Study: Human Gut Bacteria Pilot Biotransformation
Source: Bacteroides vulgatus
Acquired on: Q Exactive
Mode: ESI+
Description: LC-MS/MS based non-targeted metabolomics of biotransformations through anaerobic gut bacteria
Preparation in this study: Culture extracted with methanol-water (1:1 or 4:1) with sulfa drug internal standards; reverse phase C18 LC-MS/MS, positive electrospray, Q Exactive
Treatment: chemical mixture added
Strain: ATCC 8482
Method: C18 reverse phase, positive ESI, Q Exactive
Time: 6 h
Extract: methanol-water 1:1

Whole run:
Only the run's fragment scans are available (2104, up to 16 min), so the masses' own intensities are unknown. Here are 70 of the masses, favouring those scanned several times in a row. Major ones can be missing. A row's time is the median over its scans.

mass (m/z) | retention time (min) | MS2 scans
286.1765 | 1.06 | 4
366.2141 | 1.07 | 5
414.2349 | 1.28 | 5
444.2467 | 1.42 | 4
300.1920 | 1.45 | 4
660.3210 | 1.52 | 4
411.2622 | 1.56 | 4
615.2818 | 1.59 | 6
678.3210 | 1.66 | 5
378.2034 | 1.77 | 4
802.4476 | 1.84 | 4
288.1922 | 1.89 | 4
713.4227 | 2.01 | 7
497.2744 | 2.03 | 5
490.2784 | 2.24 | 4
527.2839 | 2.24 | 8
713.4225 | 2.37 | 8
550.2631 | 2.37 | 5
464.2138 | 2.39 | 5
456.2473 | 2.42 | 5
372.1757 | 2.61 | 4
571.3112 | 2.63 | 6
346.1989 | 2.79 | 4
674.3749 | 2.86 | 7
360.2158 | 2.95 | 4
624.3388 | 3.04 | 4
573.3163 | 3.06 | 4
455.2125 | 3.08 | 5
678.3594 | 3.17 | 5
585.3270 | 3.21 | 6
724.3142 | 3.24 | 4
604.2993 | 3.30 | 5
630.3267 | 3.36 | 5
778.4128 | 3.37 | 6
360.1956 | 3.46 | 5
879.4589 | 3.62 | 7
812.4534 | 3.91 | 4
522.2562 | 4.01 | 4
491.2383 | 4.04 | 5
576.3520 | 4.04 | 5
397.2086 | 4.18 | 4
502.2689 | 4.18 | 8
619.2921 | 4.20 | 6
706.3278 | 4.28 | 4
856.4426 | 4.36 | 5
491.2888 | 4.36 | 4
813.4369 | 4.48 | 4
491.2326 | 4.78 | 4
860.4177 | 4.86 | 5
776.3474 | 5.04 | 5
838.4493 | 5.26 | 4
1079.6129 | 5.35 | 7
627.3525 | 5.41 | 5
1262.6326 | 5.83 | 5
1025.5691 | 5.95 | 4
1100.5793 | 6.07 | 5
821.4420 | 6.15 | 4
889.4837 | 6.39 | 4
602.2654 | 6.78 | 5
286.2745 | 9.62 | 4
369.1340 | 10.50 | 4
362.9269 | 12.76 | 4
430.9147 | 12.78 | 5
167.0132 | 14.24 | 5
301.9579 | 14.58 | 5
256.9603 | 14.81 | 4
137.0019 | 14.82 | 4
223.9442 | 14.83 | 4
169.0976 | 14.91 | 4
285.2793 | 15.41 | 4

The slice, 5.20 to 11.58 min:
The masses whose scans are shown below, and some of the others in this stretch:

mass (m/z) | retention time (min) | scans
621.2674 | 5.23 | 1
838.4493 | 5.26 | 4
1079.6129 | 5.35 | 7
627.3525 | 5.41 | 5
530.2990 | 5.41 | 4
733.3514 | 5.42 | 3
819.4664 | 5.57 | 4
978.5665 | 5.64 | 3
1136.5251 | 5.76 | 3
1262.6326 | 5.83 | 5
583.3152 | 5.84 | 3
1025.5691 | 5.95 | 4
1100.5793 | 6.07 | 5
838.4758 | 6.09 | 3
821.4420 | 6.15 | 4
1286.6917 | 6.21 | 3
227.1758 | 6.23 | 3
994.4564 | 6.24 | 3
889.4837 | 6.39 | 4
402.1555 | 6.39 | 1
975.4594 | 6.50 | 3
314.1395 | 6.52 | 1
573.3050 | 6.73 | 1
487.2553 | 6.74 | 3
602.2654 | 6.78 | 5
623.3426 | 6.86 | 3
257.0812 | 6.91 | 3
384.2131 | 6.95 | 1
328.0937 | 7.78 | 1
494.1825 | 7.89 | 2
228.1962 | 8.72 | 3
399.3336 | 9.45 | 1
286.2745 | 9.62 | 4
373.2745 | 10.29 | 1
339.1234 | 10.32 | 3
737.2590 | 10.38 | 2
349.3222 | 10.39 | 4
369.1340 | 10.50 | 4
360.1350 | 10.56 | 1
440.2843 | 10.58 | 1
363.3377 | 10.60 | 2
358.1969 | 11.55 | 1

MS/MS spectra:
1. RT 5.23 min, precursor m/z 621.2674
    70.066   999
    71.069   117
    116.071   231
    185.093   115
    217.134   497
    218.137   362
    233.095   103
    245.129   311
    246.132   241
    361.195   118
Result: Fragments with one fitting formula: 116.071 C5H10NO2+.

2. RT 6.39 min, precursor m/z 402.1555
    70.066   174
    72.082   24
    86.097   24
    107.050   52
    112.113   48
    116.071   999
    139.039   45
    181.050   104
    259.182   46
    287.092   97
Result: C21H24NO7+; most likely C21H23NO7 as [M+H]+. No structure assigned.
Peak formulas, by exact mass: 287.092: C16H15O5+ loss of C5H9NO2; 181.050: C9H9O4+; 139.039: C7H7O3+; 116.071: C5H10NO2+; 112.113: C7H14N+; 107.050: C7H7O+; 70.066: C4H8N+
Structure candidates for C21H23NO7 [M+H]+, most likely first: O=C(CCc1ccc(O)cc1)c1c(O)cc(O)c(CN2CCCC2C(=O)O)c1O (in silico): 20%; other: 80%

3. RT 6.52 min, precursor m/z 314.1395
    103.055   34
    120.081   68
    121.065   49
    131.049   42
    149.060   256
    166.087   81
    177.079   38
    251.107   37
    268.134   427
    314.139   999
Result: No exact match. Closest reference: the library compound, O=C(O)C(Cc1ccccc1)NC(C(=O)O)c1ccccc1 ([M+H]+ 300.1230), shifted by +14.0157 (+CH2). Likely C18H19NO4, observed as [M+H]+. Treat the relationship as a lead only.
Peak formulas, by exact mass: 314.139: C18H20NO4+ precursor; 268.134: C17H18NO2+ loss of CH2O2; 166.087: C9H12NO2+ loss of C9H8O2; 149.060: C9H9O2+ loss of C9H11NO2; 131.049: C9H7O+ loss of C9H13NO3; 121.065: C8H9O+ loss of C10H11NO3; 120.081: C8H10N+ loss of C10H10O4; 103.055: C8H7+

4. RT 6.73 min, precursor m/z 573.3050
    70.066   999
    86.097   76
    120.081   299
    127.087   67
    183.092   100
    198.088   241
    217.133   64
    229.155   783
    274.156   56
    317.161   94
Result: C28H41N6O7+; most likely C28H40N6O7 as [M+H]+. No structure assigned.
Peak formulas, by exact mass: 274.156: C15H20N3O2+; 229.155: C11H21N2O3+; 198.088: C8H12N3O3+; 183.092: C12H11N2+; 127.087: C6H11N2O+; 120.081: C8H10N+; 86.097: C5H12N+; 70.066: C4H8N+

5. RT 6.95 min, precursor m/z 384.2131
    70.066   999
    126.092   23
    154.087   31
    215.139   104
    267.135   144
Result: C18H30N3O6+; most likely C18H29N3O6 as [M+H]+. No structure assigned.
Peak formulas, by exact mass: 267.135: C13H19N2O4+ loss of C5H11NO2; 215.139: C10H19N2O3+ loss of C8H11NO3; 70.066: C4H8N+

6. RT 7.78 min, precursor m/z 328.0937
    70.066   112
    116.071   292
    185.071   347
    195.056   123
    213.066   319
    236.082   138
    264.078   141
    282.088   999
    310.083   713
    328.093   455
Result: C16H14N3O5+; most likely C16H13N3O5 as [M+H]+. No structure assigned.
Peak formulas, by exact mass: 328.093: C16H14N3O5+ precursor; 310.083: C16H12N3O4+ loss of H2O; 282.088: C15H12N3O3+ loss of CH2O2; 264.078: C15H10N3O2+ loss of CH2O2 + H2O; 236.082: C14H10N3O+ loss of C2H4O4; 213.066: C12H9N2O2+ loss of C4H5NO3; 195.056: C12H7N2O+ loss of C4H7NO4; 185.071: C11H9N2O+ loss of C5H5NO4; 70.066: C4H8N+

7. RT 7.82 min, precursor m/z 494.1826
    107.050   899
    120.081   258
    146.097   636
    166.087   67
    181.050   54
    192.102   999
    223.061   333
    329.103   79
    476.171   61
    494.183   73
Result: The ion is C27H28NO8+. Class: Carboxylic acids and derivatives.
Peak formulas, by exact mass: 494.183: C27H28NO8+ precursor; 476.171: C27H26NO7+ loss of H2O; 329.103: C18H17O6+ loss of C9H11NO2; 223.061: C11H11O5+; 192.102: C11H14NO2+; 181.050: C9H9O4+; 166.087: C9H12NO2+; 146.097: C10H12N+; 120.081: C8H10N+; 107.050: C7H7O+

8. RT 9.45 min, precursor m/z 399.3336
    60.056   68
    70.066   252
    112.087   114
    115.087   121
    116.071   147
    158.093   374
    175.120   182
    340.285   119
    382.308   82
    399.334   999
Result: C21H43N4O3+; most likely C21H42N4O3 as [M+H]+. No structure assigned. Class: Carboxylic acids and derivatives.
Peak formulas, by exact mass: 399.334: C21H43N4O3+ precursor; 382.308: C21H40N3O3+ loss of NH3; 340.285: C20H38NO3+ loss of CH5N3; 175.120: C6H15N4O2+; 158.093: C6H12N3O2+; 116.071: C5H10NO2+; 115.087: C5H11N2O+; 112.087: C5H10N3+; 70.066: C4H8N+

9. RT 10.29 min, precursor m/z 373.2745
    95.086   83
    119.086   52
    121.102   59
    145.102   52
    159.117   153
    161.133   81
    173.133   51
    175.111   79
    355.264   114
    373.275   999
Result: The ion is C24H37O3+. Class: Steroids and steroid derivatives.
Peak formulas, by exact mass: 373.275: C24H37O3+ precursor; 355.264: C24H35O2+ loss of H2O; 175.111: C12H15O+ loss of C12H22O2; 173.133: C13H17+; 161.133: C12H17+; 159.117: C12H15+; 145.102: C11H13+; 121.102: C9H13+; 119.086: C9H11+; 95.086: C7H11+

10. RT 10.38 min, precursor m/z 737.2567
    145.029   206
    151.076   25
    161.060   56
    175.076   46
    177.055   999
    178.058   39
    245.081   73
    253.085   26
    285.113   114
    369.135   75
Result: The ion is C42H41O12+. Class: Diarylheptanoids.
Peak formulas, by exact mass: 369.135: C21H21O6+; 285.113: C17H17O4+; 245.081: C14H13O4+; 177.055: C10H9O3+; 175.076: C11H11O2+; 161.060: C10H9O2+; 145.029: C9H5O2+

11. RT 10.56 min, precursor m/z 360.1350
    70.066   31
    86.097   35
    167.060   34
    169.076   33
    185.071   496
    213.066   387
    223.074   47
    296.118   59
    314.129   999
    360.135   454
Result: The ion is C21H18N3O3+.
Peak formulas, by exact mass: 360.135: C21H18N3O3+ precursor; 314.129: C20H16N3O+ loss of CH2O2; 296.118: C20H14N3+ loss of CH2O2 + H2O; 213.066: C12H9N2O2+ loss of C9H9NO; 185.071: C11H9N2O+ loss of C10H9NO2

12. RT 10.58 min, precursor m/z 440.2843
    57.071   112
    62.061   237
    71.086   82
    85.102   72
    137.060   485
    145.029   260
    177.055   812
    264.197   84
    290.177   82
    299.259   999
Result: Tentative formulas, best first: C24H42NO4S+, score 0.78. If right, neutral C24H41NO4S, [M+H]+. Assuming C24H42NO4S+: fragments: 299.259 C18H35O3+, 290.177 C17H24NO3+, 264.197 C16H26NO2+, 177.055 C10H9O3+, 145.029 C9H5O2+, 137.060 C8H9O2+, 85.102 C6H13+, 71.086 C5H11+, 62.061 C2H8NO+, 57.071 C4H9+.

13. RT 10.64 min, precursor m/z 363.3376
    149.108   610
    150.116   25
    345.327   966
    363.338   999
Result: C23H43N2O+; most likely C23H42N2O as [M+H]+. No structure assigned.
Peak formulas, by exact mass: 363.338: C23H43N2O+ precursor; 345.327: C23H41N2+ loss of H2O; 149.108: C9H13N2+

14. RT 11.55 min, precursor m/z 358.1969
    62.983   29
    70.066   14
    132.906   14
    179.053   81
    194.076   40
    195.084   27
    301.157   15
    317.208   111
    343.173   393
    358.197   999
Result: Tentative formulas, best first: C20H28N3OS+, score 0.08.

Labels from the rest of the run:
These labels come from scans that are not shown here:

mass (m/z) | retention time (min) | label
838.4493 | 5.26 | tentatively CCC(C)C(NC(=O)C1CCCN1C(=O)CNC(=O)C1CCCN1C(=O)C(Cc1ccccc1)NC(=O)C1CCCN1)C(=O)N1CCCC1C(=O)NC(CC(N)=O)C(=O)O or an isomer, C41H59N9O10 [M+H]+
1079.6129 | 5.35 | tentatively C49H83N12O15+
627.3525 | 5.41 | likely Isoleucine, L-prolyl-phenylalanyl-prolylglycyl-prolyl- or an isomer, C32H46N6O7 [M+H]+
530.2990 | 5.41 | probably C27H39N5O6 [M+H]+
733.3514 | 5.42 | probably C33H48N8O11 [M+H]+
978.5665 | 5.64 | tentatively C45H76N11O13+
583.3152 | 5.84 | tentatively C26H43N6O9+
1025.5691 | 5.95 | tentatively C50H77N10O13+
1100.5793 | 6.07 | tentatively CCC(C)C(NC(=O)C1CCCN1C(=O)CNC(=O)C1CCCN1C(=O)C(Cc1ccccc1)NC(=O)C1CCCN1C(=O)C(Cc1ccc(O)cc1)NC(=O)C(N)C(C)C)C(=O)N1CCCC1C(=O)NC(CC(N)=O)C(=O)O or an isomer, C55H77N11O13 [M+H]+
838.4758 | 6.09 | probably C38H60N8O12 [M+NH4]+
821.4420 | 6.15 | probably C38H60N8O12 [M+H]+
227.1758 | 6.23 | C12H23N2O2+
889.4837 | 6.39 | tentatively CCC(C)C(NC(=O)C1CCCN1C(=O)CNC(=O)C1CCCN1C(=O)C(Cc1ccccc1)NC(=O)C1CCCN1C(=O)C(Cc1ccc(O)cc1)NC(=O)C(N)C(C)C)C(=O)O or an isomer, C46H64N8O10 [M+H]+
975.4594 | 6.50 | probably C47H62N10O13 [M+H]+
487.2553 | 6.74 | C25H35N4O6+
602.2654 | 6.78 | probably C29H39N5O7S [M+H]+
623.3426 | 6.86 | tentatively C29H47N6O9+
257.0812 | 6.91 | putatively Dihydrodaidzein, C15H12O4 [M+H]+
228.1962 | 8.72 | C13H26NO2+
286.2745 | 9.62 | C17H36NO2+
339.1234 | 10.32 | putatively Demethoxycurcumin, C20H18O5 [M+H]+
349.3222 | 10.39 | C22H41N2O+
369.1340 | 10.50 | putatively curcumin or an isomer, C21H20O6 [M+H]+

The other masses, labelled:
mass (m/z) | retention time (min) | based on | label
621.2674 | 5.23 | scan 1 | no label
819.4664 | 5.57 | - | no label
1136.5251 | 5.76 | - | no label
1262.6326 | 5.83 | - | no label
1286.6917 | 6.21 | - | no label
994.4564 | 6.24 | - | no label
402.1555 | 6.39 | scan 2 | probably C21H23NO7 [M+H]+
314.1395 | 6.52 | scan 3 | probably C18H19NO4 [M+H]+
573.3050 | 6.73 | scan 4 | probably C28H40N6O7 [M+H]+
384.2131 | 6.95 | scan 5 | probably C18H29N3O6 [M+H]+
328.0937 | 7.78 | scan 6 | probably C16H13N3O5 [M+H]+
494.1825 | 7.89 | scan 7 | C27H28NO8+
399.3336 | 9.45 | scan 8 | probably C21H42N4O3 [M+H]+
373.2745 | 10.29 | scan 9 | C24H37O3+
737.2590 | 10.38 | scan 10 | C42H41O12+
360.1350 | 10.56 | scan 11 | C21H18N3O3+
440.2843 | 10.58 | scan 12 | no label
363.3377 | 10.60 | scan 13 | probably C23H42N2O [M+H]+
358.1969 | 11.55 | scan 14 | no label